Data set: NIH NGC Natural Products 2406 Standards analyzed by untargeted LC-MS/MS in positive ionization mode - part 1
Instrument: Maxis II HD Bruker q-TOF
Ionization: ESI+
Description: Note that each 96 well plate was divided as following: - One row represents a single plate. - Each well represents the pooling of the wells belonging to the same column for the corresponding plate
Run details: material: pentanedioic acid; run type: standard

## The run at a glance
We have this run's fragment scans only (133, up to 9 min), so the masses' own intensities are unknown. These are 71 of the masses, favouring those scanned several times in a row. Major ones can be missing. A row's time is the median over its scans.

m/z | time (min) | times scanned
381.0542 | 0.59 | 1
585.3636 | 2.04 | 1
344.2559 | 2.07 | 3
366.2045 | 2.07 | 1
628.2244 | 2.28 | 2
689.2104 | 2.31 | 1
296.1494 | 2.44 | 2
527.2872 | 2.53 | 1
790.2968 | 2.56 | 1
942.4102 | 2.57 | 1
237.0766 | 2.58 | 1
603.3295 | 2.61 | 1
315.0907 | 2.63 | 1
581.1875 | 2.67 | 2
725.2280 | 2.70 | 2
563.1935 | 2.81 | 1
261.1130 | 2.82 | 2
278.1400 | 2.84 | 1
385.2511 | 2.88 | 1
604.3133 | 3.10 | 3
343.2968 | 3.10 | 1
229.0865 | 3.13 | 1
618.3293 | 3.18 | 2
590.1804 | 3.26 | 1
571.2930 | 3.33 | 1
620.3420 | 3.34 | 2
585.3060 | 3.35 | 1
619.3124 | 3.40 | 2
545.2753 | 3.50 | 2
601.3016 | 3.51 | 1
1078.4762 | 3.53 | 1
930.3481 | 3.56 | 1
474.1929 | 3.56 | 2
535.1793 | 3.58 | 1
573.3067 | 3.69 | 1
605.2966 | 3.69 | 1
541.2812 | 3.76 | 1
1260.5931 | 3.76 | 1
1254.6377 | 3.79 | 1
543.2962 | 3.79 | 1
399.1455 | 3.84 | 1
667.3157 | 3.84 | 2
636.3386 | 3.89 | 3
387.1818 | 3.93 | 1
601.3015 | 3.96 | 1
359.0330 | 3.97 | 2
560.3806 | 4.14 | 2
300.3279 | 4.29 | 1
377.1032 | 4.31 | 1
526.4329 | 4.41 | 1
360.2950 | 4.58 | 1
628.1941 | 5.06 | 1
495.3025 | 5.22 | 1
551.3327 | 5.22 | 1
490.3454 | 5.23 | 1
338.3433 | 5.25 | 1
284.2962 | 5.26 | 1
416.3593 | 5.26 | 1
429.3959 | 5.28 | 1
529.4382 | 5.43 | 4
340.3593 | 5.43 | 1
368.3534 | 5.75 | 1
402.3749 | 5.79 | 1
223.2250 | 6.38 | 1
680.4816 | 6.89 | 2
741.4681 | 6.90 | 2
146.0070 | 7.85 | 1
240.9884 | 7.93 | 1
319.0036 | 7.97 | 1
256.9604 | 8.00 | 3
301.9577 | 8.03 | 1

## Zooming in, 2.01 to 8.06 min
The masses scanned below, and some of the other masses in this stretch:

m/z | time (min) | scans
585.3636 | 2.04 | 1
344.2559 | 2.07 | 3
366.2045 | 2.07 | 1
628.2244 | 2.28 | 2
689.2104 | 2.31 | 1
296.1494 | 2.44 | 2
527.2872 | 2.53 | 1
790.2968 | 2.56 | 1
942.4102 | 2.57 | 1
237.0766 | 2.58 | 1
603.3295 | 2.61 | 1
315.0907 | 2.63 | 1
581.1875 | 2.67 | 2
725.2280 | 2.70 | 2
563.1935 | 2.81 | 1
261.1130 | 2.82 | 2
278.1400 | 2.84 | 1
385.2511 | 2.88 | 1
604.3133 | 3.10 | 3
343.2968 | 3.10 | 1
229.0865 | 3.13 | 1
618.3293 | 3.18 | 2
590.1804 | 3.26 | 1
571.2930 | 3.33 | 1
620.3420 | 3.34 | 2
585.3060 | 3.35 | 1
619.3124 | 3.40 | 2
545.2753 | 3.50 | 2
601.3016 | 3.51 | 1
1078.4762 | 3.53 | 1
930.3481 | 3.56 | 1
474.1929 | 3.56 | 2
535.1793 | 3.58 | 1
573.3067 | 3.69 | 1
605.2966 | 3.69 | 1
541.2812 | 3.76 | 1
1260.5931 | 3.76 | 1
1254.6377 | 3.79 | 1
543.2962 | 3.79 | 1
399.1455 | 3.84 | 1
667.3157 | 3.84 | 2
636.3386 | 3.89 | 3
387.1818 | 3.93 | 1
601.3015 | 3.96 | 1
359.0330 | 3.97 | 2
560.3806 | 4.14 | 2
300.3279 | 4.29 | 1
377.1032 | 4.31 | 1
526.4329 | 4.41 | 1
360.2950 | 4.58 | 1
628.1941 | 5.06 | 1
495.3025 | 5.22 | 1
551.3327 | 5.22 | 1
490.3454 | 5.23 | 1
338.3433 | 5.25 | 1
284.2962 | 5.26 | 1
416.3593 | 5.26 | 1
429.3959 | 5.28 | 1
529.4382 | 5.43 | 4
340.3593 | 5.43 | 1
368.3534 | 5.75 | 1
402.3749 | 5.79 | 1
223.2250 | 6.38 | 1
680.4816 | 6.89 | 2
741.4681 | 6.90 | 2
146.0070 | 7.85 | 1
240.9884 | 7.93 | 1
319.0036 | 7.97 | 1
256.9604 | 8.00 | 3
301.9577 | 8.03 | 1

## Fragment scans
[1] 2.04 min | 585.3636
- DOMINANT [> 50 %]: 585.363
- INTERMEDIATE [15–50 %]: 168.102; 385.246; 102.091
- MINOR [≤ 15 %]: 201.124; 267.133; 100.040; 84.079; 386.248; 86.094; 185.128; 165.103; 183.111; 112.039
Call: C27H49N6O8+; most likely C27H48N6O8 as [M+H]+. No structure assigned. Confidence 0.97.
Peak formulas, by exact mass:
84.079 = C5H10N+
100.040 = C4H6NO2+
102.091 = C5H12NO+
112.039 = C5H6NO2+
165.103 = C9H13N2O+
168.102 = C9H14NO2+
183.111 = C4H15N4O4+
185.128 = C9H17N2O2+
201.124 = C9H17N2O3+
385.246 = C18H33N4O5+
585.363 = C27H49N6O8+ precursor

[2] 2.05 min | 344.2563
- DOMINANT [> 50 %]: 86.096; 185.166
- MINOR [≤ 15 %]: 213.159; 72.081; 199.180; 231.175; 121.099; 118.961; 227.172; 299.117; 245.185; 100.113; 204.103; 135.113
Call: Tentatively Val-Leu-Ile, CCC(C)C(NC(=O)C(CC(C)C)NC(=O)C(N)C(C)C)C(=O)O or a related isomer (C17H33N3O4, [M+H]+). Confidence 0.50. Class: Polypeptides.
Peak formulas, by exact mass:
72.081 = C4H10N+
86.096 = C5H12N+
100.113 = C6H14N+
121.099 = C4H13N2O2+
135.113 = C5H15N2O2+
185.166 = C10H21N2O+
199.180 = C11H23N2O+
213.159 = C11H21N2O2+
231.175 = C16H23O+
245.185 = C12H25N2O3+ loss of C5H9NO

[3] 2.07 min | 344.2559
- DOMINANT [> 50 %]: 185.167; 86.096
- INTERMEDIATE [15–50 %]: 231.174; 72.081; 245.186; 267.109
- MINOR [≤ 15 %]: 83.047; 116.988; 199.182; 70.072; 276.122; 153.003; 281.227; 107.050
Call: C17H34N3O4+; most likely C17H33N3O4 as [M+H]+. No structure assigned. This scan alone may not settle the call. Confidence 0.93.
Peak formulas, by exact mass:
72.081 = C4H10N+
86.096 = C5H12N+
107.050 = C7H7O+
199.182 = C11H23N2O+
231.174 = C16H23O+
245.186 = C12H25N2O3+ loss of C5H9NO

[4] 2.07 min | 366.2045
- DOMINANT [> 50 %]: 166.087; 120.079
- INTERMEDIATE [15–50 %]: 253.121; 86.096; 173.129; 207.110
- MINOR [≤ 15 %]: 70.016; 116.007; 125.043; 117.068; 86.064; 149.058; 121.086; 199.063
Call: C18H28N3O5+; most likely C18H27N3O5 as [M+H]+. No structure assigned. Confidence 0.96.
Peak formulas, by exact mass:
86.096 = C5H12N+
117.068 = C9H9+
120.079 = C8H10N+
121.086 = C5H13O3+
166.087 = C9H12NO2+
173.129 = C8H17N2O2+
Possible structures for C18H27N3O5 [M+H]+ (probability):
Leu-Ser-Phe, CC(C)CC(N)C(=O)NC(CO)C(=O)NC(Cc1ccccc1)C(=O)O: 0.21
Ile-Ser-Phe, CCC(C)C(N)C(=O)NC(CO)C(=O)NC(Cc1ccccc1)C(=O)O: 0.09
something else: 0.70

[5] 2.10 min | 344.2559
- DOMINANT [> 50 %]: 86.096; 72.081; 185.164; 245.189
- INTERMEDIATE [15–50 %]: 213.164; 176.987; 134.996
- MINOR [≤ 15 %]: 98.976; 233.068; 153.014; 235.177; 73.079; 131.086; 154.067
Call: C17H34N3O4+; most likely C17H33N3O4 as [M+H]+. No structure assigned. This scan alone may not settle the call. Confidence 0.93.
Peak formulas, by exact mass:
72.081 = C4H10N+
86.096 = C5H12N+
131.086 = C10H11+
185.164 = C10H21N2O+
213.164 = C16H21+

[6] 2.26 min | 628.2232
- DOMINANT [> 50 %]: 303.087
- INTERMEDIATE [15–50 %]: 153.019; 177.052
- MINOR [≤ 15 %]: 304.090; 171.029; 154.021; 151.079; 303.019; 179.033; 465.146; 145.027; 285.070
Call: Likely Hesperidin, COc1ccc(C2CC(=O)c3c(O)cc(OC4OC(COC5OC(C)C(O)C(O)C5O)C(O)C(O)C4O)cc3O2)cc1O or a close isomer (C28H34O15, [M+NH4]+). Confidence 0.89.
Peak formulas, by exact mass:
153.019 = C7H5O4+
171.029 = C7H7O5+
303.087 = C16H15O6+
Possible structures for C28H34O15 [M+NH4]+ (probability):
Hesperidin, COc1ccc(C2CC(=O)c3c(O)cc(OC4OC(COC5OC(C)C(O)C(O)C5O)C(O)C(O)C4O)cc3O2)cc1O: 0.33
Neohesperidin, COc1ccc(C2CC(=O)c3c(O)cc(OC4OC(CO)C(O)C(O)C4OC4OC(C)C(O)C(O)C4O)cc3O2)cc1O: 0.11
Clematin, COc1cc(C2CC(=O)c3c(O)cc(OC4OC(COC5OC(C)C(O)C(O)C5O)C(O)C(O)C4O)cc3O2)ccc1O: 0.04
something else: 0.52

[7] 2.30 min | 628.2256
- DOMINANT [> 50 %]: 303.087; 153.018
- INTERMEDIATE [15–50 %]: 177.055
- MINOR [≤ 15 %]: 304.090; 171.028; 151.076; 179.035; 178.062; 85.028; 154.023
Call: Likely Hesperidin, COc1ccc(C2CC(=O)c3c(O)cc(OC4OC(COC5OC(C)C(O)C(O)C5O)C(O)C(O)C4O)cc3O2)cc1O or a close isomer (C28H34O15, [M+NH4]+). Confidence 0.89.
Peak formulas, by exact mass:
151.076 = C9H11O2+
153.018 = C7H5O4+
171.028 = C7H7O5+
177.055 = C10H9O3+
179.035 = C9H7O4+
303.087 = C16H15O6+
Possible structures for C28H34O15 [M+NH4]+ (probability):
Hesperidin, COc1ccc(C2CC(=O)c3c(O)cc(OC4OC(COC5OC(C)C(O)C(O)C5O)C(O)C(O)C4O)cc3O2)cc1O: 0.33
Neohesperidin, COc1ccc(C2CC(=O)c3c(O)cc(OC4OC(CO)C(O)C(O)C4OC4OC(C)C(O)C(O)C4O)cc3O2)cc1O: 0.11
Clematin, COc1cc(C2CC(=O)c3c(O)cc(OC4OC(COC5OC(C)C(O)C(O)C5O)C(O)C(O)C4O)cc3O2)ccc1O: 0.04
something else: 0.52

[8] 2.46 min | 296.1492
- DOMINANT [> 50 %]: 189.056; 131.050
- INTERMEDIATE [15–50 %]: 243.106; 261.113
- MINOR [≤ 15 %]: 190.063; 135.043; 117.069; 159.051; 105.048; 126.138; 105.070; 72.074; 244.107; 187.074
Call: C15H22NO5+; most likely C15H18O5 as [M+NH4]+. No structure assigned. Some main peaks are unassigned, so the spectrum may be mixed.

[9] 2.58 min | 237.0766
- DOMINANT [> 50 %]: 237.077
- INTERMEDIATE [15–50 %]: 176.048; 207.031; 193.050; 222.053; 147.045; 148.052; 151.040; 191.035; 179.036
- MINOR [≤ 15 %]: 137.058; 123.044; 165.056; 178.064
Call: C12H13O5+; most likely C12H12O5 as [M+H]+. No structure assigned. Confidence 0.97.
Peak formulas, by exact mass:
123.044 = C7H7O2+
137.058 = C8H9O2+
147.045 = C9H7O2+ loss of C3H6O3
151.040 = C8H7O3+ loss of C4H6O2
165.056 = C9H9O3+ loss of C3H4O2
179.036 = C9H7O4+ loss of C3H6O
191.035 = C10H7O4+ loss of C2H6O
193.050 = C10H9O4+ loss of C2H4O
207.031 = C10H7O5+ loss of C2H6
237.077 = C12H13O5+ precursor

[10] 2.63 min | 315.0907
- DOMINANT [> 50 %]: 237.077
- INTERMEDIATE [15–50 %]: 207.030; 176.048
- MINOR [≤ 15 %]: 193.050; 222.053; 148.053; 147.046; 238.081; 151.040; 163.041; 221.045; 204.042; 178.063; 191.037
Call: Tentative composition C10H19O11+. May be an in-source fragment. Some main peaks are unassigned, so the spectrum may be mixed.

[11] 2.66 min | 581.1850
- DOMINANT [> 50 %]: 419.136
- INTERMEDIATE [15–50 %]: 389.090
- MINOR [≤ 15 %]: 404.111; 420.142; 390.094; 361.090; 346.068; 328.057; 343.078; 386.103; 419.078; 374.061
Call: Tentatively COc1ccc(-c2oc3c(OC)c(OC)c(OC)c(OC)c3c(=O)c2OC2OC(CO)C(O)C(O)C2O)cc1OC or a related isomer (C27H32O14, [M+H]+). Confidence 0.51.
Peak formulas, by exact mass:
361.090 = C18H17O8+
419.136 = C21H23O9+
Possible structures for C27H32O14 [M+H]+ (probability):
COc1ccc(-c2oc3c(OC)c(OC)c(OC)c(OC)c3c(=O)c2OC2OC(CO)C(O)C(O)C2O)cc1OC: 0.12
something else: 0.88

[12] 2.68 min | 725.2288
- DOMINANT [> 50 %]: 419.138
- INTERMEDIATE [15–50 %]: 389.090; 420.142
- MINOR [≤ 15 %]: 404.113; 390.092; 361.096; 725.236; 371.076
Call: C33H41O18+; most likely C33H40O18 as [M+H]+. No structure assigned. Confidence 0.98.
Possible structures for C33H40O18 [M+H]+ (probability):
Natsudaidain 3-(4-O-3-hydroxy-3-methylglutaroylglucoside), COc1ccc(-c2oc3c(OC)c(OC)c(OC)c(OC)c3c(=O)c2OC2OC(CO)C(OC(=O)CC(C)(O)CC(=O)O)C(O)C2O)cc1OC: 0.43
COc1ccc(-c2oc3c(OC)c(OC)c(OC)c(OC)c3c(=O)c2OC2OC(COC(=O)CC(C)(O)CC(=O)O)C(O)C(O)C2O)cc1OC: 0.36
something else: 0.21

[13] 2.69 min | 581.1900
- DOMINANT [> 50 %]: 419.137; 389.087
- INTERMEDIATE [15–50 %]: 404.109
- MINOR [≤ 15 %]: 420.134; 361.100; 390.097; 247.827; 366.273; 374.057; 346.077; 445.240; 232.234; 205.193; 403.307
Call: C27H33O14+; most likely C27H32O14 as [M+H]+. No structure assigned.

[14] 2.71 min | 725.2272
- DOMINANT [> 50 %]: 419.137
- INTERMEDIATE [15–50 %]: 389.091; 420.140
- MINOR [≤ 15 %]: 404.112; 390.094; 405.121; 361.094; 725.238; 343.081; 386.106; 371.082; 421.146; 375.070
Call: C33H41O18+; most likely C33H40O18 as [M+H]+. No structure assigned. Confidence 0.98. Class: Flavonoids.
Possible structures for C33H40O18 [M+H]+ (probability):
Natsudaidain 3-(4-O-3-hydroxy-3-methylglutaroylglucoside), COc1ccc(-c2oc3c(OC)c(OC)c(OC)c(OC)c3c(=O)c2OC2OC(CO)C(OC(=O)CC(C)(O)CC(=O)O)C(O)C2O)cc1OC: 0.43
COc1ccc(-c2oc3c(OC)c(OC)c(OC)c(OC)c3c(=O)c2OC2OC(COC(=O)CC(C)(O)CC(=O)O)C(O)C(O)C2O)cc1OC: 0.36
something else: 0.21

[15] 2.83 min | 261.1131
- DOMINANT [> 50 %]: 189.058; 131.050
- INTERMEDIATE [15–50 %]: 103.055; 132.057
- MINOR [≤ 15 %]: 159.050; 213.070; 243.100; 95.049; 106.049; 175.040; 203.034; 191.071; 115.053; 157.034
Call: Ion formula C15H17O4+; adduct and structure open. Confidence 1.00. Class: Coumarins and derivatives.
Peak formulas, by exact mass:
95.049 = C6H7O+
103.055 = C8H7+
115.053 = C9H7+
131.050 = C9H7O+
175.040 = C10H7O3+ loss of C5H10O
191.071 = C11H11O3+ loss of C4H6O
203.034 = C11H7O4+ loss of C4H10
243.100 = C15H15O3+ loss of H2O

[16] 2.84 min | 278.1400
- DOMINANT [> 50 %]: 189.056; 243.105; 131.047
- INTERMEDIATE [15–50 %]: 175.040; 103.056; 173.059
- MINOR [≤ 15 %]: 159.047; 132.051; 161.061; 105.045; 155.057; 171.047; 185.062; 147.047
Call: C15H20NO4+; most likely C15H16O4 as [M+NH4]+. No structure assigned. Confidence 0.92. Class: Coumarins and derivatives.
Peak formulas, by exact mass:
103.056 = C8H7+
131.047 = C9H7O+
161.061 = C10H9O2+
173.059 = C11H9O2+
175.040 = C10H7O3+
185.062 = C12H9O2+
189.056 = C11H9O3+ loss of C4H11NO
Possible structures for C15H16O4 [M+NH4]+ (probability):
Isomeranzin, COc1ccc2ccc(=O)oc2c1CC(=O)C(C)C: 0.26
Meranzin, COc1ccc2ccc(=O)oc2c1CC1OC1(C)C: 0.07
something else: 0.67

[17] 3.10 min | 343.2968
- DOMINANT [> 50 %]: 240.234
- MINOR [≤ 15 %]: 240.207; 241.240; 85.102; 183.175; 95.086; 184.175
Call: Ion formula C19H39N2O3+; adduct and structure open. Confidence 1.00.
Peak formulas, by exact mass:
85.102 = C6H13+
240.234 = C15H30NO+

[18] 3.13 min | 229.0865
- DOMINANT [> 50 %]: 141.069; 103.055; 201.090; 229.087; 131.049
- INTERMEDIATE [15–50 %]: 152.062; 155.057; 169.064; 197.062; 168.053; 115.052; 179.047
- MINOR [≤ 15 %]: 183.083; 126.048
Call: C14H13O3+; most likely C14H12O3 as [M+H]+. No structure assigned. Confidence 0.94.
Peak formulas, by exact mass:
103.055 = C8H7+
131.049 = C9H7O+ loss of C5H6O2
141.069 = C11H9+ loss of C3H4O3
169.064 = C12H9O+ loss of C2H4O2
179.047 = C13H7O+
201.090 = C13H13O2+ loss of CO
229.087 = C14H13O3+ precursor

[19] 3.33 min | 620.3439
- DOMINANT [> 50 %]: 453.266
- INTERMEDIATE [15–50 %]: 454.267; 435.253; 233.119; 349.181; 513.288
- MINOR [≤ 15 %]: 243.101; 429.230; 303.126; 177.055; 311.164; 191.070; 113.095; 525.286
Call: Tentative composition C33H50NO10+. Confidence 0.54.
Peak formulas, by exact mass:
113.095 = C7H13O+
177.055 = C10H9O3+
191.070 = C11H11O3+
233.119 = C14H17O3+
243.101 = C15H15O3+
311.164 = C20H23O3+
429.230 = C25H33O6+
513.288 = C30H41O7+
525.286 = C31H41O7+

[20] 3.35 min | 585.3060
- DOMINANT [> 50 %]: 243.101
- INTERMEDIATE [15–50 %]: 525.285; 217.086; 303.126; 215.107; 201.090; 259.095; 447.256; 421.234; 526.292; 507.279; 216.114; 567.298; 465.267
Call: Ion formula C33H45O9+; adduct and structure open. Confidence 0.91.
Peak formulas, by exact mass:
201.090 = C13H13O2+
215.107 = C14H15O2+
217.086 = C13H13O3+
243.101 = C15H15O3+
259.095 = C15H15O4+
421.234 = C27H33O4+
465.267 = C29H37O5+
507.279 = C31H39O6+ loss of C2H6O3
525.285 = C31H41O7+ loss of C2H4O2
567.298 = C33H43O8+ loss of H2O

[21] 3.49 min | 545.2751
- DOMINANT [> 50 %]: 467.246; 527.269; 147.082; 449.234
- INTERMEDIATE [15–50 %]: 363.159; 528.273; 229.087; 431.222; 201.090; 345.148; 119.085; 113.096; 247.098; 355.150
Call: Tentative composition C30H41O9+. Confidence 0.88.
Peak formulas, by exact mass:
113.096 = C7H13O+
119.085 = C9H11+
147.082 = C10H11O+
201.090 = C13H13O2+
229.087 = C14H13O3+
247.098 = C14H15O4+
431.222 = C28H31O4+
449.234 = C28H33O5+
467.246 = C28H35O6+ loss of C2H6O3
527.269 = C30H39O8+ loss of H2O

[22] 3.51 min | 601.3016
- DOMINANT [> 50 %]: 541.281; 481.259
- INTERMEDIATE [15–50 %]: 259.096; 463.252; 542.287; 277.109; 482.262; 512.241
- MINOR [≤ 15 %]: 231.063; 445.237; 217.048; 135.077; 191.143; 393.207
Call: Likely CC=C(C)C(OC(C)=O)C(C)C1=C(OC)C(=O)C2=C(OC3(C)CCC4OC(C(C)(C)O)CC(OC(C)=O)C4(C)C3C2O)C1=O (C33H46O11, [M+H-H2O]+). Confidence 0.89. Class: Oxocins.
Peak formulas, by exact mass:
191.143 = C13H19O+
217.048 = C12H9O4+
231.063 = C13H11O4+
259.096 = C15H15O4+
277.109 = C15H17O5+
481.259 = C29H37O6+
541.281 = C31H41O8+ loss of C2H4O2
Possible structures for C33H46O11 [M+H-H2O]+ (probability):
CC=C(C)C(OC(C)=O)C(C)C1=C(OC)C(=O)C2=C(OC3(C)CCC4OC(C(C)(C)O)CC(OC(C)=O)C4(C)C3C2O)C1=O: 0.89
something else: 0.11

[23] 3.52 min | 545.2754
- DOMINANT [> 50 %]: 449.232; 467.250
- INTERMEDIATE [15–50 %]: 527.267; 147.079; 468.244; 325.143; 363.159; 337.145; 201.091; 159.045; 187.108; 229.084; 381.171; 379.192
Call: Tentative composition C30H41O9+. Confidence 0.80.
Peak formulas, by exact mass:
147.079 = C10H11O+
159.045 = C10H7O2+
201.091 = C13H13O2+
229.084 = C14H13O3+
325.143 = C20H21O4+
337.145 = C21H21O4+
381.171 = C23H25O5+
449.232 = C28H33O5+
527.267 = C30H39O8+ loss of H2O

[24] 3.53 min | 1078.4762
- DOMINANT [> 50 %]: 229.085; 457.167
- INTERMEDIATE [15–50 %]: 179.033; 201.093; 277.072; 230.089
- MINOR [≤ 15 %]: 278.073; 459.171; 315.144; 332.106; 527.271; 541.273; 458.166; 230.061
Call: Tentatively Gomisin D, COc1cc2c(c(OC)c1OC)-c1c3cc4c(c1OCC(C)C(C)(O)C(=O)OC2C(C)(O)C(C)C3)OCO4 (C28H34O10, [2M+NH4]+). Another ion of the same compound would help confirm this. Confidence 0.55.
Peak formulas, by exact mass:
179.033 = C9H7O4+
201.093 = C13H13O2+
229.085 = C14H13O3+
277.072 = C14H13O6+
278.073 = C6H16NO11+
315.144 = C15H23O7+
332.106 = C24H14NO+
458.166 = C20H28NO11+

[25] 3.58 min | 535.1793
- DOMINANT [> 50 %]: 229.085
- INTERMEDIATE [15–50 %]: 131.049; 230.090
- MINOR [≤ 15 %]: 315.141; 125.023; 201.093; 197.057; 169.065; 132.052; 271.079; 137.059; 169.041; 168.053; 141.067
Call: Tentative composition C26H31O12+. Confidence 0.54.
Peak formulas, by exact mass:
125.023 = C6H5O3+
131.049 = C9H7O+
137.059 = C8H9O2+
169.065 = C12H9O+
201.093 = C13H13O2+
229.085 = C14H13O3+
271.079 = C12H15O7+
315.141 = C15H23O7+

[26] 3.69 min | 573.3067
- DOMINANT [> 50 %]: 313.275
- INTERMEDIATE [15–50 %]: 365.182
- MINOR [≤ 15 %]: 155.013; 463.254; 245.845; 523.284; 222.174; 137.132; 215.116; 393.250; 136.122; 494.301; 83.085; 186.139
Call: Tentatively the lipid LPI 16:0 (C25H49O12P, [M+H]+). Confidence 0.67.
Peak formulas, by exact mass:
83.085 = C6H11+
137.132 = C10H17+
313.275 = C19H37O3+
365.182 = C16H29O9+
393.250 = C19H37O8+
523.284 = C21H48O12P+ loss of C4H2

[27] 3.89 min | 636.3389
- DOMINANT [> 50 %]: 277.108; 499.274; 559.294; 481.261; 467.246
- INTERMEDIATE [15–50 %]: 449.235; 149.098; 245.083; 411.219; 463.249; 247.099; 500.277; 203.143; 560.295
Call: Ion formula C33H50NO11+; adduct and structure open. Confidence 0.99.
Peak formulas, by exact mass:
149.098 = C10H13O+
203.143 = C14H19O+
277.108 = C15H17O5+
449.235 = C21H37O10+
463.249 = C22H39O10+
467.246 = C21H39O11+
481.261 = C22H41O11+
499.274 = C29H39O7+
559.294 = C31H43O9+ loss of C2H7NO2

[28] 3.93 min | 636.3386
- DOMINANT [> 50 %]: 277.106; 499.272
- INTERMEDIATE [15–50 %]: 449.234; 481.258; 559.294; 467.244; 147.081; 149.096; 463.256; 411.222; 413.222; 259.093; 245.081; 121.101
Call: Ion formula C33H50NO11+; adduct and structure open. Confidence 0.99.
Peak formulas, by exact mass:
121.101 = C9H13+
147.081 = C10H11O+
149.096 = C10H13O+
245.081 = C14H13O4+
277.106 = C15H17O5+
411.222 = C18H35O10+
449.234 = C21H37O10+
463.256 = C22H39O10+
467.244 = C21H39O11+
499.272 = C29H39O7+
559.294 = C31H43O9+ loss of C2H7NO2

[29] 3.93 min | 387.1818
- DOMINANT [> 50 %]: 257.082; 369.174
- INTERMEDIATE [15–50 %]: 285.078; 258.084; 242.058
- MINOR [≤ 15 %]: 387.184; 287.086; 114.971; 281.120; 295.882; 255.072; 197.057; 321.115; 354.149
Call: Tentative composition C22H27O6+. Confidence 0.56.
Peak formulas, by exact mass:
257.082 = C15H13O4+
281.120 = C18H17O3+
285.078 = C16H13O5+
321.115 = C20H17O4+
387.184 = C22H27O6+ precursor
Possible structures for C22H26O6 [M+H]+ (probability):
Schisanhenol B, COc1cc2c(c(O)c1OC)-c1c(cc3c(c1OC)OCO3)CC(C)C(C)C2: 0.36
(+)Gomisin-M2, COc1cc2c(c(OC)c1OC)-c1c(cc3c(c1O)OCO3)CC(C)C(C)C2: 0.09
something else: 0.55

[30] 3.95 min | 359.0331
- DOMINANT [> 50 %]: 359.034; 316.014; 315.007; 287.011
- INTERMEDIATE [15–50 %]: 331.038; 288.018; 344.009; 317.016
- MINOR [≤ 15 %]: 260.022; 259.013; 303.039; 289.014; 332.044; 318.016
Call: C18H12ClO6+; most likely C18H11ClO6 as [M+H]+. No structure assigned. Confidence 0.78. Class: Benzopyrans.
Peak formulas, by exact mass:
259.013 = C14H8ClO3+
287.011 = C15H8ClO4+ loss of C3H4O2
303.039 = C16H12ClO4+ loss of C2O2
315.007 = C16H8ClO5+ loss of C2H4O
331.038 = C17H12ClO5+ loss of CO
359.034 = C18H12ClO6+ precursor
Possible structures for C18H11ClO6 [M+H]+ (probability):
COc1c(Cl)ccc2oc3cc4c(c(O)c3c(=O)c12)C1C=COC1O4: 0.31
something else: 0.69

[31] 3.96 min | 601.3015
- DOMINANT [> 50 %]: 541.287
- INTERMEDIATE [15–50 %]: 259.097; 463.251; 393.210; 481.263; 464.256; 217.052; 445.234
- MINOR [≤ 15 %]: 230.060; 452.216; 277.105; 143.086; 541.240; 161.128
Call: Tentative composition C33H45O10+. Confidence 0.84.
Peak formulas, by exact mass:
143.086 = C11H11+
217.052 = C12H9O4+
259.097 = C15H15O4+
277.105 = C15H17O5+
481.263 = C29H37O6+
541.240 = C30H37O9+ loss of C3H8O

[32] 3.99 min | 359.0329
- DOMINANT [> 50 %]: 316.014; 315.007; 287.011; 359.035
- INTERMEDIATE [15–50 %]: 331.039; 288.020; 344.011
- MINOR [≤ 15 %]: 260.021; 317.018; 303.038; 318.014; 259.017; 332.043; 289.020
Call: C18H12ClO6+; most likely C18H11ClO6 as [M+H]+. No structure assigned. Confidence 0.78. Class: Benzopyrans.
Peak formulas, by exact mass:
259.017 = C14H8ClO3+
287.011 = C15H8ClO4+ loss of C3H4O2
315.007 = C16H8ClO5+ loss of C2H4O
331.039 = C17H12ClO5+ loss of CO
359.035 = C18H12ClO6+ precursor
Possible structures for C18H11ClO6 [M+H]+ (probability):
COc1c(Cl)ccc2oc3cc4c(c(O)c3c(=O)c12)C1C=COC1O4: 0.31
something else: 0.69

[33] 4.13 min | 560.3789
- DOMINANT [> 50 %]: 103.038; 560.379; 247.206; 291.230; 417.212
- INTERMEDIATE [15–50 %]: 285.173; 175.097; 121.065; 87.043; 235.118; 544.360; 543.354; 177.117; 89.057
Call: Ion formula C29H54NO9+; adduct and structure open. Confidence 0.97.
Peak formulas, by exact mass:
87.043 = C4H7O2+
103.038 = C4H7O3+
121.065 = C8H9O+
175.097 = C8H15O4+
235.118 = C10H19O6+
247.206 = C17H27O+
291.230 = C19H31O2+
417.212 = C20H33O9+
543.354 = C29H51O9+ loss of NH3
560.379 = C29H54NO9+ precursor

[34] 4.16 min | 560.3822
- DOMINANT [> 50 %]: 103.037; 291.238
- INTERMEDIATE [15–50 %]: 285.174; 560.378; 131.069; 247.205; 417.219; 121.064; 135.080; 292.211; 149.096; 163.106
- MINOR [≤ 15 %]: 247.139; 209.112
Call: Ion formula C29H54NO9+; adduct and structure open. This scan alone may not settle the call. Confidence 0.95.
Peak formulas, by exact mass:
103.037 = C4H7O3+
121.064 = C8H9O+
131.069 = C6H11O3+
135.080 = C9H11O+
149.096 = C10H13O+
247.205 = C17H27O+
292.211 = C14H30NO5+
560.378 = C29H54NO9+ precursor

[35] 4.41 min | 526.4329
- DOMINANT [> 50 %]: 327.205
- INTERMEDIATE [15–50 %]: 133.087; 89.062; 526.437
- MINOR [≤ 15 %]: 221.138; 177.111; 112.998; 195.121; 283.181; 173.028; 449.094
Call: C27H60NO8+; most likely C27H56O8 as [M+NH4]+. No structure assigned. Confidence 0.95.
Peak formulas, by exact mass:
195.121 = C8H19O5+
327.205 = C14H31O8+
526.437 = C27H60NO8+ precursor
Possible structures for C27H56O8 [M+NH4]+ (probability):
CCCCCCCCCCCCCOCCOCCOCCOCCOCCOCCOCCO: 0.19
CCCCCCCCCCCC(C)OCCOCCOCCOCCOCCOCCOCCO (in silico): 0.10
something else: 0.71

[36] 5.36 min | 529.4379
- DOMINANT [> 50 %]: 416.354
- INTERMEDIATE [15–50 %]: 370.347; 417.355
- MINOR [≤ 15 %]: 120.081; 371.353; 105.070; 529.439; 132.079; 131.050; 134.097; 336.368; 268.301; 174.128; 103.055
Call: Tentative composition C33H57N2O3+. Confidence 0.73.
Peak formulas, by exact mass:
105.070 = C8H9+
120.081 = C8H10N+
132.079 = C9H10N+
370.347 = C26H44N+
416.354 = C27H46NO2+
529.439 = C33H57N2O3+ precursor

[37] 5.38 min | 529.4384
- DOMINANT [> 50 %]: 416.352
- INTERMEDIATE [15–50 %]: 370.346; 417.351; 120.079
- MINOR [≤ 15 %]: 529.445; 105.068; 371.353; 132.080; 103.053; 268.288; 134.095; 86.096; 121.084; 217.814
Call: Tentative composition C33H57N2O3+. Confidence 0.73. Class: Carboxylic acids and derivatives.
Peak formulas, by exact mass:
86.096 = C5H12N+
103.053 = C8H7+
132.080 = C9H10N+
134.095 = C9H12N+
370.346 = C26H44N+
416.352 = C27H46NO2+

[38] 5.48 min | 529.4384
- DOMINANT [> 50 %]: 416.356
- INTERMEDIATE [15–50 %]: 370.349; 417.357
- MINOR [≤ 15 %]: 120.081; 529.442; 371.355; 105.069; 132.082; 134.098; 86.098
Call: Tentative composition C33H57N2O3+. Confidence 0.73.
Peak formulas, by exact mass:
105.069 = C8H9+
120.081 = C8H10N+
132.082 = C9H10N+
370.349 = C26H44N+
416.356 = C27H46NO2+
529.442 = C33H57N2O3+ precursor

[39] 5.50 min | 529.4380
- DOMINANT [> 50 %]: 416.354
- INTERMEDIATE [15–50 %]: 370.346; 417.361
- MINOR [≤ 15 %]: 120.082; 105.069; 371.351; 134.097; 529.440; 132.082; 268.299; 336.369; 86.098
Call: Tentative composition C33H57N2O3+. Confidence 0.73. Class: Carboxylic acids and derivatives.
Peak formulas, by exact mass:
105.069 = C8H9+
120.082 = C8H10N+
132.082 = C9H10N+
134.097 = C9H12N+
370.346 = C26H44N+
416.354 = C27H46NO2+
529.440 = C33H57N2O3+ precursor

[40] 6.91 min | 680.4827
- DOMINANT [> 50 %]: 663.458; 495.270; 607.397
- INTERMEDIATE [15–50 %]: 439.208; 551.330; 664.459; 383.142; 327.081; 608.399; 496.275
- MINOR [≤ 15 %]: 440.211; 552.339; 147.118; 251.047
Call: Likely Tris(2,4-di-tert-butylphenyl)phosphate, CC(C)(C)c1ccc(OP(=O)(Oc2ccc(C(C)(C)C)cc2C(C)(C)C)Oc2ccc(C(C)(C)C)cc2C(C)(C)C)c(C(C)(C)C)c1 (C42H63O4P, [M+NH4]+). Confidence 0.84.
Peak formulas, by exact mass:
147.118 = C11H15+
383.142 = C22H24O4P+
439.208 = C26H32O4P+
495.270 = C30H40O4P+
551.330 = C34H48O4P+
607.397 = C38H56O4P+ loss of C4H11N
663.458 = C42H64O4P+ loss of NH3
Possible structures for C42H63O4P [M+NH4]+ (probability):
Tris(2,4-di-tert-butylphenyl)phosphate, CC(C)(C)c1ccc(OP(=O)(Oc2ccc(C(C)(C)C)cc2C(C)(C)C)Oc2ccc(C(C)(C)C)cc2C(C)(C)C)c(C(C)(C)C)c1: 0.84
something else: 0.16

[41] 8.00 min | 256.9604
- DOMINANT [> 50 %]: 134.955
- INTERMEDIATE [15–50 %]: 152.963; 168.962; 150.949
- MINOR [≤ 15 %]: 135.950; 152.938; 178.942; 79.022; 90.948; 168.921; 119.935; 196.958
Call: Reads as inorganic or metal-containing ion. Confidence 0.80.

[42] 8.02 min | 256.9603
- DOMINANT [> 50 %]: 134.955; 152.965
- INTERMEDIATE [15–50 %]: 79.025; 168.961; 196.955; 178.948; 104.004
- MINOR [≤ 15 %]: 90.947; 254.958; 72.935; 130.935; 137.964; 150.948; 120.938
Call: Reads as inorganic or metal-containing ion. Confidence 0.80.

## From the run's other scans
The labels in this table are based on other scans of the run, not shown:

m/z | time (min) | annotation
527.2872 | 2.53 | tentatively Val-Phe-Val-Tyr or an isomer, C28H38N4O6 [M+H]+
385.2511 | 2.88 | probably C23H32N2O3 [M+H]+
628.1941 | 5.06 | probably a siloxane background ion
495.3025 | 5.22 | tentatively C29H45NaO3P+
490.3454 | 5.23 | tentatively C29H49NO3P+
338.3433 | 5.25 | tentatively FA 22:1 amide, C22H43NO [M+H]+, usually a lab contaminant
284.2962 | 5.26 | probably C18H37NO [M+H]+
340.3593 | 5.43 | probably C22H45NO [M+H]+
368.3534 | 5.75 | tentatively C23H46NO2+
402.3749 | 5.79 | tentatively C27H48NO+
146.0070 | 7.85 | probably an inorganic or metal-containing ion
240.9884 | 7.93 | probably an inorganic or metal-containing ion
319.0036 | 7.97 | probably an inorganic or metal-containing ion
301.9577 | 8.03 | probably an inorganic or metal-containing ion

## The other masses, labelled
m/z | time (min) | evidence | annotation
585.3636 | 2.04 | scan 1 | probably C27H48N6O8 [M+H]+
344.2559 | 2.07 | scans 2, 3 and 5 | tentatively Val-Leu-Ile or an isomer, C17H33N3O4 [M+H]+
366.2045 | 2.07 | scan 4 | probably C18H27N3O5 [M+H]+
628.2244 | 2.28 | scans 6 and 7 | likely Hesperidin or an isomer, C28H34O15 [M+NH4]+
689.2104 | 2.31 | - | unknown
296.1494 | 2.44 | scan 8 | probably C15H18O5 [M+NH4]+ (the spectrum may be mixed)
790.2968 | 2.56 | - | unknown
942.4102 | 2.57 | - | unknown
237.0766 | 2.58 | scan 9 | probably C12H12O5 [M+H]+
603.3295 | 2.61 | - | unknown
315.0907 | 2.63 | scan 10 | tentatively C10H19O11+ (the spectrum may be mixed)
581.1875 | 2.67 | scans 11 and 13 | tentatively COc1ccc(-c2oc3c(OC)c(OC)c(OC)c(OC)c3c(=O)c2OC2OC(CO)C(O)C(O)C2O)cc1OC or an isomer, C27H32O14 [M+H]+
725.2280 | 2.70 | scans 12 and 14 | probably C33H40O18 [M+H]+
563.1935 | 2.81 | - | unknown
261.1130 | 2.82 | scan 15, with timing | probably [M+H]+ of the molecule that gives 278.1400 (C15H16O4)
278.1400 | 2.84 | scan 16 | probably C15H16O4 [M+NH4]+
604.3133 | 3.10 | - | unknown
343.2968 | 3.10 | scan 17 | C19H39N2O3+
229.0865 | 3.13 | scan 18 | probably C14H12O3 [M+H]+
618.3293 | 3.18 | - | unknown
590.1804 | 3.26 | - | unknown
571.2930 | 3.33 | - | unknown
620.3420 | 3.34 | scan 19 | tentatively C33H50NO10+
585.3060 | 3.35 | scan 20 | C33H45O9+
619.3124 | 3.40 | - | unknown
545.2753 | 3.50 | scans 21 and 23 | tentatively C30H41O9+
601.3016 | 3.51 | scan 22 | likely CC=C(C)C(OC(C)=O)C(C)C1=C(OC)C(=O)C2=C(OC3(C)CCC4OC(C(C)(C)O)CC(OC(C)=O)C4(C)C3C2O)C1=O, C33H46O11 [M+H-H2O]+
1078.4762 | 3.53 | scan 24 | tentatively Gomisin D, C28H34O10 [2M+NH4]+
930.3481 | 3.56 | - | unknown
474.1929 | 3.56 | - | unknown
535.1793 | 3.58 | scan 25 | tentatively C26H31O12+
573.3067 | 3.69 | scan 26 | tentatively LPI 16:0, C25H49O12P [M+H]+
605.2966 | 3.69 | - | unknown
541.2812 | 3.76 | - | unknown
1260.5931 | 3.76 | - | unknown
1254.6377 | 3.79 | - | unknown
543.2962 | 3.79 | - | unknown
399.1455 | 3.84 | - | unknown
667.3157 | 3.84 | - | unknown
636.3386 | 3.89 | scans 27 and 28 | C33H50NO11+
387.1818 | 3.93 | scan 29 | tentatively C22H27O6+
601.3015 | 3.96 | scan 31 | tentatively C33H45O10+
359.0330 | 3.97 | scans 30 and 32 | probably C18H11ClO6 [M+H]+
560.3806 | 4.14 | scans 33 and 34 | C29H54NO9+
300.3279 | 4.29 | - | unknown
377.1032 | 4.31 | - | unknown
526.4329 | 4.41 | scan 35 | probably C27H56O8 [M+NH4]+
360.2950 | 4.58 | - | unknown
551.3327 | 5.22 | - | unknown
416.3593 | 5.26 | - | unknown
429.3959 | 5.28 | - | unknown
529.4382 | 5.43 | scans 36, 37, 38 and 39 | tentatively C33H57N2O3+
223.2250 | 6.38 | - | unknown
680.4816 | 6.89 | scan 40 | likely Tris(2,4-di-tert-butylphenyl)phosphate, C42H63O4P [M+NH4]+, usually a lab contaminant
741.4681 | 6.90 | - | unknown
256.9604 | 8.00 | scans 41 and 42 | probably an inorganic or metal-containing ion

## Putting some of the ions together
- At 2.84 min, 2 masses probably come from one molecule, C15H16O4: 278.1400 [M+NH4]+ and 261.1130 [M+H]+.